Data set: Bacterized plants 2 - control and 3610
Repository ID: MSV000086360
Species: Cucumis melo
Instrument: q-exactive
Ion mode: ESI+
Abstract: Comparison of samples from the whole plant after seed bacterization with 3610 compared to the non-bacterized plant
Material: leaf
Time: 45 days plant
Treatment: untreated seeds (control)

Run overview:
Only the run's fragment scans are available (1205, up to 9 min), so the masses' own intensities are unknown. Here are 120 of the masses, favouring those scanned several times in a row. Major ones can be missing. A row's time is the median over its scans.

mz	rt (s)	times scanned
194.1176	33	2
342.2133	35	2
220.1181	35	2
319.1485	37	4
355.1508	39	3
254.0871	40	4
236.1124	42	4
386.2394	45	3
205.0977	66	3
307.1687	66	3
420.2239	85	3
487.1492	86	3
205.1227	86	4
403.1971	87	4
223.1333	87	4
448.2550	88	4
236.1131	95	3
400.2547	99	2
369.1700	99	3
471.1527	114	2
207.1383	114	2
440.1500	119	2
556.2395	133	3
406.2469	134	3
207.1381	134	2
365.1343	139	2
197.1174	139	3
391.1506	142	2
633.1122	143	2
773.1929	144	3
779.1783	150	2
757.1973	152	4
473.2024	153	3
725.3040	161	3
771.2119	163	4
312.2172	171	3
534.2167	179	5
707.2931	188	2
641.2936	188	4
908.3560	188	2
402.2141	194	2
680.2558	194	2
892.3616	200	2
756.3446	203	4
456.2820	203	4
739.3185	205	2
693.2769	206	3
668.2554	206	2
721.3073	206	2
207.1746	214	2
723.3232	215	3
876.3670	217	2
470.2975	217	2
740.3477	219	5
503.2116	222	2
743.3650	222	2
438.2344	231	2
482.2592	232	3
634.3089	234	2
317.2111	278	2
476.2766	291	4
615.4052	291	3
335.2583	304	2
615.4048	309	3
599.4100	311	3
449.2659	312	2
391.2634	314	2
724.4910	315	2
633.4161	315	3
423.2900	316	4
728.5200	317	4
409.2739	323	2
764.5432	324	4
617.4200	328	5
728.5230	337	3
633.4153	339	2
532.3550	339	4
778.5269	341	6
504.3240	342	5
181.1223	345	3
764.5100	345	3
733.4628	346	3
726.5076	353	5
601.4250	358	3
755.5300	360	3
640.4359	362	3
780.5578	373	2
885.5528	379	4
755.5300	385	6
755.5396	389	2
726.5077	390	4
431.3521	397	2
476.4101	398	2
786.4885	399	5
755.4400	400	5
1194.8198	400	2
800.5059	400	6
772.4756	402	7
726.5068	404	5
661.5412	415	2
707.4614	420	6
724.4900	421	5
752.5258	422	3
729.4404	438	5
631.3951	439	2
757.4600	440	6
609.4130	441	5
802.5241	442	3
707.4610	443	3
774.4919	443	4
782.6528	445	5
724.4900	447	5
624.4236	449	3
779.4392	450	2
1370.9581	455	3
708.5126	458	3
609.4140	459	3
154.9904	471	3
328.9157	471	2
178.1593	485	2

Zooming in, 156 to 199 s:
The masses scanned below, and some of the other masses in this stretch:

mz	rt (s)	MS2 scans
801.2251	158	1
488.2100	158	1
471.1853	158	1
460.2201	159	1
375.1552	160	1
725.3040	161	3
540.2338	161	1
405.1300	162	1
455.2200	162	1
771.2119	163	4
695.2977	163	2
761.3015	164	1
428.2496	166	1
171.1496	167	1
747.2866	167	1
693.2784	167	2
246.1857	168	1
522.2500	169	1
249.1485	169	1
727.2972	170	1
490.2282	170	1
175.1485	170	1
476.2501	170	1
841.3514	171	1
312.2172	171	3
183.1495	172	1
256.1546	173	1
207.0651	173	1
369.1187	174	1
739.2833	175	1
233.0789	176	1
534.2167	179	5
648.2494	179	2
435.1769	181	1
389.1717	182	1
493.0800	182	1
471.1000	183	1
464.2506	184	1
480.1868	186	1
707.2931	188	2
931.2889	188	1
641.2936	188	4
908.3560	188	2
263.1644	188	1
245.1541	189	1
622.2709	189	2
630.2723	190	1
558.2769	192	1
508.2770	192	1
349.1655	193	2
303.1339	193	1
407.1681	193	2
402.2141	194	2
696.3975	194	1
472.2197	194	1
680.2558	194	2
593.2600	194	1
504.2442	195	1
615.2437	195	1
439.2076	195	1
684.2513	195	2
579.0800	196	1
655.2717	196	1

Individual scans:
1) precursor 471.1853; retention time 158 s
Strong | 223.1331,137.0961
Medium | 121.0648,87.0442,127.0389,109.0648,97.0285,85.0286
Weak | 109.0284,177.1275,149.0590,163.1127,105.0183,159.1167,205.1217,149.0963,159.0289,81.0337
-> Ion formula probably C22H31O11+. (p = 0.78).
Annotated peaks: 223.1331 = C13H19O3+; 205.1217 = C13H17O2+; 177.1275 = C12H17O+; 163.1127 = C11H15O+; 159.1167 = C12H15+; 149.0963 = C10H13O+; 149.0590 = C9H9O2+; 137.0961 = C9H13O+; 127.0389 = C6H7O3+; 121.0648 = C8H9O+; 109.0648 = C7H9O+; 109.0284 = C6H5O2+; 105.0183 = C3H5O4+; 97.0285 = C5H5O2+; 87.0442 = C4H7O2+; 85.0286 = C4H5O2+

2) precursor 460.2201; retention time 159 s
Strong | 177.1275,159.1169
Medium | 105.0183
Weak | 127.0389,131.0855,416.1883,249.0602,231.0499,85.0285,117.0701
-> Fragments with one fitting formula: 159.1169 C12H15+, 131.0855 C10H11+, 127.0389 C6H7O3+, 105.0183 C3H5O4+. Tentative formulas, best first: C21H34NO10+ 0.23. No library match.

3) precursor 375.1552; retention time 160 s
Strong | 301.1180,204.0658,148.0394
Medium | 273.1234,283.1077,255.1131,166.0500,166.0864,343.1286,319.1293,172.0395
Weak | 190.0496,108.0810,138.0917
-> Ion C19H23N2O6+, likely [M+H]+ of C19H22N2O6; structure open. (p = 0.86).
Annotated peaks: 343.1286 = C18H19N2O5+ loss of CH4O; 319.1293 = C16H19N2O5+ loss of C3H4O; 301.1180 = C16H17N2O4+ loss of C3H6O2; 283.1077 = C16H15N2O3+ loss of C3H8O3; 273.1234 = C15H17N2O3+; 255.1131 = C15H15N2O2+; 204.0658 = C11H10NO3+; 190.0496 = C10H8NO3+; 172.0395 = C10H6NO2+; 166.0864 = C9H12NO2+; 166.0500 = C8H8NO3+; 148.0394 = C8H6NO2+; 138.0917 = C8H12NO+; 108.0810 = C7H10N+

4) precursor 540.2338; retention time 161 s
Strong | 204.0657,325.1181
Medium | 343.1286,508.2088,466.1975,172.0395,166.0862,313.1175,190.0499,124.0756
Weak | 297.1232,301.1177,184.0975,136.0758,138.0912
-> Ion formula probably C28H34N3O8+. (p = 0.66).
Annotated peaks: 508.2088 = C27H30N3O7+ loss of CH4O; 466.1975 = C25H28N3O6+ loss of C3H6O2; 343.1286 = C18H19N2O5+; 325.1181 = C18H17N2O4+; 313.1175 = C17H17N2O4+; 301.1177 = C16H17N2O4+; 297.1232 = C17H17N2O3+; 204.0657 = C11H10NO3+; 190.0499 = C10H8NO3+; 184.0975 = C9H14NO3+; 172.0395 = C10H6NO2+; 166.0862 = C9H12NO2+; 138.0912 = C8H12NO+; 136.0758 = C8H10NO+; 124.0756 = C7H10NO+

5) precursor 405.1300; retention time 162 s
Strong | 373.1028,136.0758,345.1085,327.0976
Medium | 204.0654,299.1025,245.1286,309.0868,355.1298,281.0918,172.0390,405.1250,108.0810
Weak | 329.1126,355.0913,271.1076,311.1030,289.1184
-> Ion C19H21N2O8+, likely [M+H]+ of C19H20N2O8; structure open. This scan alone may not settle the call. (p = 0.78).
Annotated peaks: 405.1250 = C19H21N2O8+ (precursor); 373.1028 = C18H17N2O7+ loss of CH4O; 355.0913 = C18H15N2O6+; 345.1085 = C17H17N2O6+ loss of C2H4O2; 329.1126 = C17H17N2O5+ loss of C2H4O3; 327.0976 = C17H15N2O5+ loss of C2H6O3; 311.1030 = C17H15N2O4+ loss of C2H6O4; 309.0868 = C17H13N2O4+; 299.1025 = C16H15N2O4+; 289.1184 = C15H17N2O4+; 281.0918 = C16H13N2O3+; 271.1076 = C15H15N2O3+; 245.1286 = C14H17N2O2+; 204.0654 = C11H10NO3+; 172.0390 = C10H6NO2+; 136.0758 = C8H10NO+; 108.0810 = C7H10N+

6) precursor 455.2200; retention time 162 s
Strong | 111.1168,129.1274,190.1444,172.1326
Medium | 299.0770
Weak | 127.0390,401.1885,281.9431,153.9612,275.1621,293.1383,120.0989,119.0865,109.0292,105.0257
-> Fragments with one fitting formula: 129.1274 C8H17O+, 127.0390 C6H7O3+, 111.1168 C8H15+. Formula: undetermined. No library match.

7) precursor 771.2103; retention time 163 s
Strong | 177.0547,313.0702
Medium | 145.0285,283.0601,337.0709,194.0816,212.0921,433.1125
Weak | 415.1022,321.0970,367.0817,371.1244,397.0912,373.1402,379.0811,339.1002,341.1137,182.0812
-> The ion is C37H39O18+. (p = 0.92). Class: Flavonoids. This scan alone may not settle the call.
Annotated peaks: 433.1125 = C21H21O10+; 415.1022 = C21H19O9+; 397.0912 = C21H17O8+; 379.0811 = C21H15O7+; 367.0817 = C20H15O7+; 337.0709 = C19H13O6+; 321.0970 = C16H17O7+; 313.0702 = C17H13O6+; 283.0601 = C16H11O5+; 177.0547 = C10H9O3+; 145.0285 = C9H5O2+

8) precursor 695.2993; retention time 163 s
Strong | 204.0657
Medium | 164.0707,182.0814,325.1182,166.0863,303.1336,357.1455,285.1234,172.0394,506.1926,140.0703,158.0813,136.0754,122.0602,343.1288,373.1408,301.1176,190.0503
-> Fragments with one fitting formula: 158.0813 C7H12NO3+, 122.0602 C7H8NO+. Tentative formulas, best first: C28H47N4O16+ 0.36. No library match.

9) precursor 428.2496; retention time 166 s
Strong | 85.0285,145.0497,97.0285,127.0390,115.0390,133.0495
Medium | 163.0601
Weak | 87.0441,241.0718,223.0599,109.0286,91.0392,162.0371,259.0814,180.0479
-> Ion C18H38NO10+, likely [M+NH4]+ of C18H34O10; structure open. (p = 1.00). Class: Fatty Acyls.
Annotated peaks: 223.0599 = C11H11O5+; 163.0601 = C6H11O5+; 145.0497 = C6H9O4+; 133.0495 = C5H9O4+; 127.0390 = C6H7O3+; 115.0390 = C5H7O3+; 109.0286 = C6H5O2+; 97.0285 = C5H5O2+; 91.0392 = C3H7O3+; 87.0441 = C4H7O2+; 85.0285 = C4H5O2+

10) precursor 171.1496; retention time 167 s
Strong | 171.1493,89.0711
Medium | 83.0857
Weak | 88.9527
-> Ion C9H19N2O+, likely [M+H]+ of C9H18N2O; structure open. (p = 0.94).
Annotated peaks: 171.1493 = C9H19N2O+ (precursor); 89.0711 = C3H9N2O+ loss of C6H10; 83.0857 = C6H11+ loss of C3H8N2O
Structure candidates for C9H18N2O [M+H]+, most likely first: 2-amino-N-cyclohexylpropanamide, CC(N)C(=O)NC1CCCCC1 0.08; 2-(methylamino)-N-(1-methylcyclopentyl)acetamide, CNCC(=O)NC1(C)CCCC1 0.04; 1-Cyclohexyl-3-ethylurea, CCNC(=O)NC1CCCCC1 0.04; other 0.84

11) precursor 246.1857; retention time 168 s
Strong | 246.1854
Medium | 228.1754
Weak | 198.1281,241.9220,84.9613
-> The ion is C16H24NO+. (p = 0.97).
Annotated peaks: 246.1854 = C16H24NO+ (precursor); 228.1754 = C16H22N+ loss of H2O; 198.1281 = C14H16N+

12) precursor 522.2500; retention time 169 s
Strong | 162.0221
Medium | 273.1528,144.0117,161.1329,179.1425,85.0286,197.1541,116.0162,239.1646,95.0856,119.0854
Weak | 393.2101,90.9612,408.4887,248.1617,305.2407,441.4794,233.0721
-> Ion C22H40N3O9S+, likely [M+H]+ of C22H39N3O9S; structure open. (p = 0.94). Class: Carboxylic acids and derivatives.
Annotated peaks: 273.1528 = C14H25O3S+; 239.1646 = C14H23O3+; 197.1541 = C12H21O2+; 179.1425 = C12H19O+; 162.0221 = C5H8NO3S+; 161.1329 = C12H17+; 144.0117 = C5H6NO2S+; 119.0854 = C9H11+; 116.0162 = C4H6NOS+; 95.0856 = C7H11+; 85.0286 = C4H5O2+
Structure candidates for C22H39N3O9S [M+H]+, most likely first: NC(CCC(=O)NC(CSC(CCCCCCCCCO)CC(=O)O)C(=O)NCC(=O)O)C(=O)O (in silico) 0.17; other 0.83

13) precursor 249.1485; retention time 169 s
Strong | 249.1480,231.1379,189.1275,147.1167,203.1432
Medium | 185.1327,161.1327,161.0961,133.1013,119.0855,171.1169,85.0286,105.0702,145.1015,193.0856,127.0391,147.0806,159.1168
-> The ion is C15H21O3+. (p = 1.00).
Annotated peaks: 249.1480 = C15H21O3+ (precursor); 231.1379 = C15H19O2+ loss of H2O; 203.1432 = C14H19O+ loss of CH2O2; 193.0856 = C11H13O3+ loss of C4H8; 189.1275 = C13H17O+ loss of C2H4O2; 185.1327 = C14H17+ loss of CH2O2 + H2O; 171.1169 = C13H15+ loss of C2H6O3; 161.1327 = C12H17+ loss of C3H4O3; 161.0961 = C11H13O+ loss of C4H8O2; 159.1168 = C12H15+ loss of C3H6O3; 147.1167 = C11H15+; 147.0806 = C10H11O+; 145.1015 = C11H13+; 133.1013 = C10H13+; 127.0391 = C6H7O3+; 119.0855 = C9H11+; 105.0702 = C8H9+; 85.0286 = C4H5O2+

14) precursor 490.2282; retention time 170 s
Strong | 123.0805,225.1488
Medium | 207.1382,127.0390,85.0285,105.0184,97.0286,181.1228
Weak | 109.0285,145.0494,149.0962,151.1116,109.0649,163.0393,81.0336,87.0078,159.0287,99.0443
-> Ion C22H36NO11+, likely [M+NH4]+ of C22H32O11; structure open. (p = 0.98).
Annotated peaks: 225.1488 = C13H21O3+; 207.1382 = C13H19O2+; 181.1228 = C11H17O2+; 163.0393 = C9H7O3+; 159.0287 = C6H7O5+; 151.1116 = C10H15O+; 149.0962 = C10H13O+; 145.0494 = C6H9O4+; 127.0390 = C6H7O3+; 123.0805 = C8H11O+; 109.0649 = C7H9O+; 109.0285 = C6H5O2+; 105.0184 = C3H5O4+; 97.0286 = C5H5O2+; 87.0078 = C3H3O3+; 85.0285 = C4H5O2+; 81.0336 = C5H5O+

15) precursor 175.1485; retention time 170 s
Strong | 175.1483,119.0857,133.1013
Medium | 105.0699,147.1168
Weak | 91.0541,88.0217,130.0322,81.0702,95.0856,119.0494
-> The ion is C13H19+. (p = 1.00).
Annotated peaks: 175.1483 = C13H19+ (precursor); 147.1168 = C11H15+ loss of C2H4; 133.1013 = C10H13+ loss of C3H6; 119.0857 = C9H11+ loss of C4H8; 105.0699 = C8H9+ loss of C5H10; 95.0856 = C7H11+ loss of C6H8; 91.0541 = C7H7+ loss of C6H12; 81.0702 = C6H9+ loss of C7H10
Structure candidates for C13H20O [M+H-H2O]+, most likely first: 2,5,5-trimethyl-1,3,6,7-tetrahydronaphthalen-2-ol, CC1(O)CC=C2C(=CCCC2(C)C)C1 0.12; CC1=CC2=CC(O)CC(C)(C)C2CC1 (in silico) 0.03; other 0.85

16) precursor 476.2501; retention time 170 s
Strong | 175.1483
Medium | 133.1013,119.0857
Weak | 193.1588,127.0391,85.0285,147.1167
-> Ion C22H38NO10+, likely [M+NH4]+ of C22H34O10; structure open. (p = 0.95).
Annotated peaks: 193.1588 = C13H21O+; 175.1483 = C13H19+; 133.1013 = C10H13+; 127.0391 = C6H7O3+; 119.0857 = C9H11+; 85.0285 = C4H5O2+
Structure candidates for C22H34O10 [M+NH4]+, most likely first: CC1=CC(=O)CC(C)(C)C1CCC(C)OC1OC(COC(=O)CC(=O)O)C(O)C(O)C1O 0.26; other 0.74

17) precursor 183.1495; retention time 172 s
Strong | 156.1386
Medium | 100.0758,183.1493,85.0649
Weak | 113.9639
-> Ion C10H19N2O+, likely [M+H]+ of C10H18N2O; structure open. (p = 0.94).
Annotated peaks: 183.1493 = C10H19N2O+ (precursor); 156.1386 = C9H18NO+ loss of HCN; 100.0758 = C5H10NO+ loss of C5H9N; 85.0649 = C5H9O+ loss of C5H10N2

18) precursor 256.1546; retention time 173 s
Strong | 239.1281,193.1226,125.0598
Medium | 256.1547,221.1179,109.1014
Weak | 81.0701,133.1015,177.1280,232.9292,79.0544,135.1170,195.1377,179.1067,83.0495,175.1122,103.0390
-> Ion C13H22NO4+, likely [M+NH4]+ of C13H18O4; structure open. (p = 0.86).
Annotated peaks: 256.1547 = C13H22NO4+ (precursor); 239.1281 = C13H19O4+ loss of NH3; 221.1179 = C13H17O3+ loss of H2O + NH3; 193.1226 = C12H17O2+ loss of CH5NO2; 177.1280 = C12H17O+ loss of CH5NO3; 135.1170 = C10H15+; 133.1015 = C10H13+; 125.0598 = C7H9O2+; 109.1014 = C8H13+; 81.0701 = C6H9+; 79.0544 = C6H7+

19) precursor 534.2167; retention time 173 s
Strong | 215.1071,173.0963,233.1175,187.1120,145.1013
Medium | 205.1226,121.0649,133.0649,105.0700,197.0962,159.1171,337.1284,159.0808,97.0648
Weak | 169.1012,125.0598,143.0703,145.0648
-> Ion C23H36NO13+, likely [M+NH4]+ of C23H32O13; structure open. (p = 1.00).
Annotated peaks: 337.1284 = C17H21O7+; 233.1175 = C14H17O3+; 215.1071 = C14H15O2+; 205.1226 = C13H17O2+; 197.0962 = C14H13O+; 187.1120 = C13H15O+; 173.0963 = C12H13O+; 169.1012 = C13H13+; 159.1171 = C12H15+; 159.0808 = C11H11O+; 145.1013 = C11H13+; 145.0648 = C10H9O+; 143.0703 = C7H11O3+; 133.0649 = C9H9O+; 125.0598 = C7H9O2+; 121.0649 = C8H9O+; 105.0700 = C8H9+; 97.0648 = C6H9O+

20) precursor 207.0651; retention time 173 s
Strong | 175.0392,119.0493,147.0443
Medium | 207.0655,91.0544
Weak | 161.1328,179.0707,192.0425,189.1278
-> The ion is C11H11O4+. (p = 1.00). Class: Cinnamic acids and derivatives. May be an in-source fragment.
Annotated peaks: 207.0655 = C11H11O4+ (precursor); 179.0707 = C10H11O3+ loss of CO; 175.0392 = C10H7O3+ loss of CH4O; 147.0443 = C9H7O2+ loss of C2H4O2; 119.0493 = C8H7O+ loss of C3H4O3; 91.0544 = C7H7+

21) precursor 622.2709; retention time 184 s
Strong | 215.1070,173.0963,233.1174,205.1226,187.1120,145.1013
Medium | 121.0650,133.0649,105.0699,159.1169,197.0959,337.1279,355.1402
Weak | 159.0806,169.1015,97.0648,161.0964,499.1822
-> Ion formula probably C27H44NO15+. (p = 0.51).
Annotated peaks: 355.1402 = C17H23O8+; 337.1279 = C17H21O7+; 233.1174 = C14H17O3+; 215.1070 = C14H15O2+; 205.1226 = C13H17O2+; 197.0959 = C14H13O+; 187.1120 = C13H15O+; 173.0963 = C12H13O+; 169.1015 = C13H13+; 161.0964 = C11H13O+; 159.1169 = C12H15+; 159.0806 = C11H11O+; 145.1013 = C11H13+; 133.0649 = C9H9O+; 121.0650 = C8H9O+; 105.0699 = C8H9+; 97.0648 = C6H9O+

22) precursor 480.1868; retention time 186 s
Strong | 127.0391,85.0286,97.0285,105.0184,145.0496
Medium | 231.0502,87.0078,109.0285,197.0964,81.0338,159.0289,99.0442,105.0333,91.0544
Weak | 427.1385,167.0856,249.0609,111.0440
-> Ion C23H30NO10+, likely [M+NH4]+ of C23H26O10; structure open. (p = 0.97).
Annotated peaks: 427.1385 = C23H23O8+ loss of 2 H2O + NH3; 249.0609 = C9H13O8+; 231.0502 = C9H11O7+; 197.0964 = C14H13O+; 167.0856 = C13H11+; 159.0289 = C6H7O5+; 145.0496 = C6H9O4+; 127.0391 = C6H7O3+; 111.0440 = C6H7O2+; 109.0285 = C6H5O2+; 105.0333 = C7H5O+; 105.0184 = C3H5O4+; 99.0442 = C5H7O2+; 97.0285 = C5H5O2+; 91.0544 = C7H7+; 87.0078 = C3H3O3+; 85.0286 = C4H5O2+; 81.0338 = C5H5O+
Structure candidates for C23H26O10 [M+NH4]+, most likely first: O=C(O)CC(=O)OCC1OC(OC(c2ccccc2)C(O)c2ccccc2)C(O)C(O)C1O (in silico) 0.16; other 0.84

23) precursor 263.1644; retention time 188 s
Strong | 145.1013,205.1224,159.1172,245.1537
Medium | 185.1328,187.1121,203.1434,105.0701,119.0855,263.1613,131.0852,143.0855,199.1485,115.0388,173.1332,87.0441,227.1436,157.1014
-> The ion is C16H23O3+. (p = 0.99).
Annotated peaks: 263.1613 = C16H23O3+ (precursor); 245.1537 = C16H21O2+ loss of H2O; 227.1436 = C16H19O+ loss of 2 H2O; 205.1224 = C13H17O2+ loss of C3H6O; 203.1434 = C14H19O+ loss of C2H4O2; 199.1485 = C15H19+ loss of CH2O2 + H2O; 187.1121 = C13H15O+ loss of C3H8O2; 185.1328 = C14H17+ loss of C2H6O3; 173.1332 = C13H17+ loss of C3H6O3; 159.1172 = C12H15+; 157.1014 = C12H13+; 145.1013 = C11H13+; 143.0855 = C11H11+; 131.0852 = C10H11+; 119.0855 = C9H11+; 115.0388 = C5H7O3+; 105.0701 = C8H9+; 87.0441 = C4H7O2+

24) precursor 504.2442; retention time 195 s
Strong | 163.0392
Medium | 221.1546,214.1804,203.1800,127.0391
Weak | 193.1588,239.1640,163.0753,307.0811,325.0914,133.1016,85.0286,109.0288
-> Tentative formulas, best first: C23H38NO11+ 0.84. If right, neutral C23H34O11, [M+NH4]+. Assuming C23H38NO11+: assigned ions: 239.1640 C14H23O3+, 221.1546 C14H21O2+, 214.1804 C12H24NO2+, 203.1800 C15H23+, 193.1588 C13H21O+, 163.0753 C10H11O2+, 163.0392 C9H7O3+, 127.0391 C6H7O3+. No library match.

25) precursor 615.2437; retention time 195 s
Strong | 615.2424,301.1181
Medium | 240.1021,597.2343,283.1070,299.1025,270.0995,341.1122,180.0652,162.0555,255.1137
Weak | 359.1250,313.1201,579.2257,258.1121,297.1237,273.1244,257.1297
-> Ion formula probably C30H40NaO12+. This ion alone may not settle the call.

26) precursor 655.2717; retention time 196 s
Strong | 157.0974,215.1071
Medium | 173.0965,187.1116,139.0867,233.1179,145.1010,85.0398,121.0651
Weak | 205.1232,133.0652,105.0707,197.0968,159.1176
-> Fragments with one fitting formula: 159.1176 C12H15+, 157.0974 C7H13N2O2+, 145.1010 C11H13+, 139.0867 C7H11N2O+, 121.0651 C8H9O+, 105.0707 C8H9+, 85.0398 C3H5N2O+. Tentative formulas, best first: C30H43N2O14+ 0.48. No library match.

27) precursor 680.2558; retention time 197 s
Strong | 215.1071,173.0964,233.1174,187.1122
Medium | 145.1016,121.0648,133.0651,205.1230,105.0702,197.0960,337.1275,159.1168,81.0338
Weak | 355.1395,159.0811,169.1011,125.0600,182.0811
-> Tentative formulas, best first: C32H42NO15+ 0.75. If right, neutral C32H38O15, [M+NH4]+. Assuming C32H42NO15+: peaks explained: 355.1395 C17H23O8+, 337.1275 C17H21O7+, 233.1174 C14H17O3+, 215.1071 C14H15O2+, 205.1230 C13H17O2+, 197.0960 C14H13O+, 187.1122 C13H15O+, 182.0811 C9H12NO3+, 173.0964 C12H13O+, 169.1011 C13H13+, 159.1168 C12H15+, 159.0811 C11H11O+, 145.1016 C11H13+, 133.0651 C9H9O+, 125.0600 C7H9O2+, 121.0648 C8H9O+, 105.0702 C8H9+, 81.0338 C5H5O+. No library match.

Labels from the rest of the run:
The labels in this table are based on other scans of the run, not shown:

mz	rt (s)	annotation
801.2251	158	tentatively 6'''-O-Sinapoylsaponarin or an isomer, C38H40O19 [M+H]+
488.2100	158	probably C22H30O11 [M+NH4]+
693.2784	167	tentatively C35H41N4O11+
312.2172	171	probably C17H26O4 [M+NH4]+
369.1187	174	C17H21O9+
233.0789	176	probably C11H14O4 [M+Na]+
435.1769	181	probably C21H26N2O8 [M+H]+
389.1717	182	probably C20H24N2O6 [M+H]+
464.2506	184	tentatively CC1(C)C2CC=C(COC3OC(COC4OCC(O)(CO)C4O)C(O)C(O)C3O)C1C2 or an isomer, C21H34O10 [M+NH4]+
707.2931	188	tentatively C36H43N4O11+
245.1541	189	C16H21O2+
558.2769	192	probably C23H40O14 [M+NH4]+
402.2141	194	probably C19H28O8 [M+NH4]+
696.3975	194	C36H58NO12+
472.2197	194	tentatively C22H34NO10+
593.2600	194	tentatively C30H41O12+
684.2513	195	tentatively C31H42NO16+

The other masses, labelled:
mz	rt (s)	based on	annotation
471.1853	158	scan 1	tentatively C22H31O11+
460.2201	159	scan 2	unlabelled
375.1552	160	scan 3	probably C19H22N2O6 [M+H]+
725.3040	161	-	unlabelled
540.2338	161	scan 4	tentatively C28H34N3O8+
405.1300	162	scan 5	probably C19H20N2O8 [M+H]+
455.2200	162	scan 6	unlabelled
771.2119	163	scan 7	probably C37H39O18+
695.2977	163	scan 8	unlabelled
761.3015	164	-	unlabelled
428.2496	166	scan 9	probably C18H34O10 [M+NH4]+
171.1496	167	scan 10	probably C9H18N2O [M+H]+
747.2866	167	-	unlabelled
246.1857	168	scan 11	C16H24NO+
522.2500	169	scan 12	probably C22H39N3O9S [M+H]+
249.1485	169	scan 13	C15H21O3+
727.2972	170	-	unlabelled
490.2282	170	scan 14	probably C22H32O11 [M+NH4]+
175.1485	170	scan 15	C13H19+
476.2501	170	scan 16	probably C22H34O10 [M+NH4]+
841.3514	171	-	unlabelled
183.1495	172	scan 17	probably C10H18N2O [M+H]+
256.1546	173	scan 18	probably C13H18O4 [M+NH4]+
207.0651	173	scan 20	C11H11O4+
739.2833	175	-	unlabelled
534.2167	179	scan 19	probably C23H32O13 [M+NH4]+
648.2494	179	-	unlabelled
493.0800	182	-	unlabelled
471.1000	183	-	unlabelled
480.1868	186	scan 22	probably C23H26O10 [M+NH4]+
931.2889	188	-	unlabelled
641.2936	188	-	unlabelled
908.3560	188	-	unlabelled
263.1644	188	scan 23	C16H23O3+
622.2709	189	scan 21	tentatively C27H44NO15+
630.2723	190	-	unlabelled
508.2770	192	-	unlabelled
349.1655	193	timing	probably [M+H-2H2O]+ of the molecule that gives 402.2141 (C19H28O8)
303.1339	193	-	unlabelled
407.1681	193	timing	probably [M+Na]+ of the molecule that gives 402.2141 (C19H28O8)
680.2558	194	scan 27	unlabelled
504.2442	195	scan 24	unlabelled
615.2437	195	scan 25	tentatively C30H40NaO12+
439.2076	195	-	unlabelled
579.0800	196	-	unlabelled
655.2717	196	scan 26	unlabelled

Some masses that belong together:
- At 194 s, 3 masses probably come from one molecule, C19H28O8: 402.2141 [M+NH4]+, 407.1681 [M+Na]+ and 349.1655 [M+H-2H2O]+.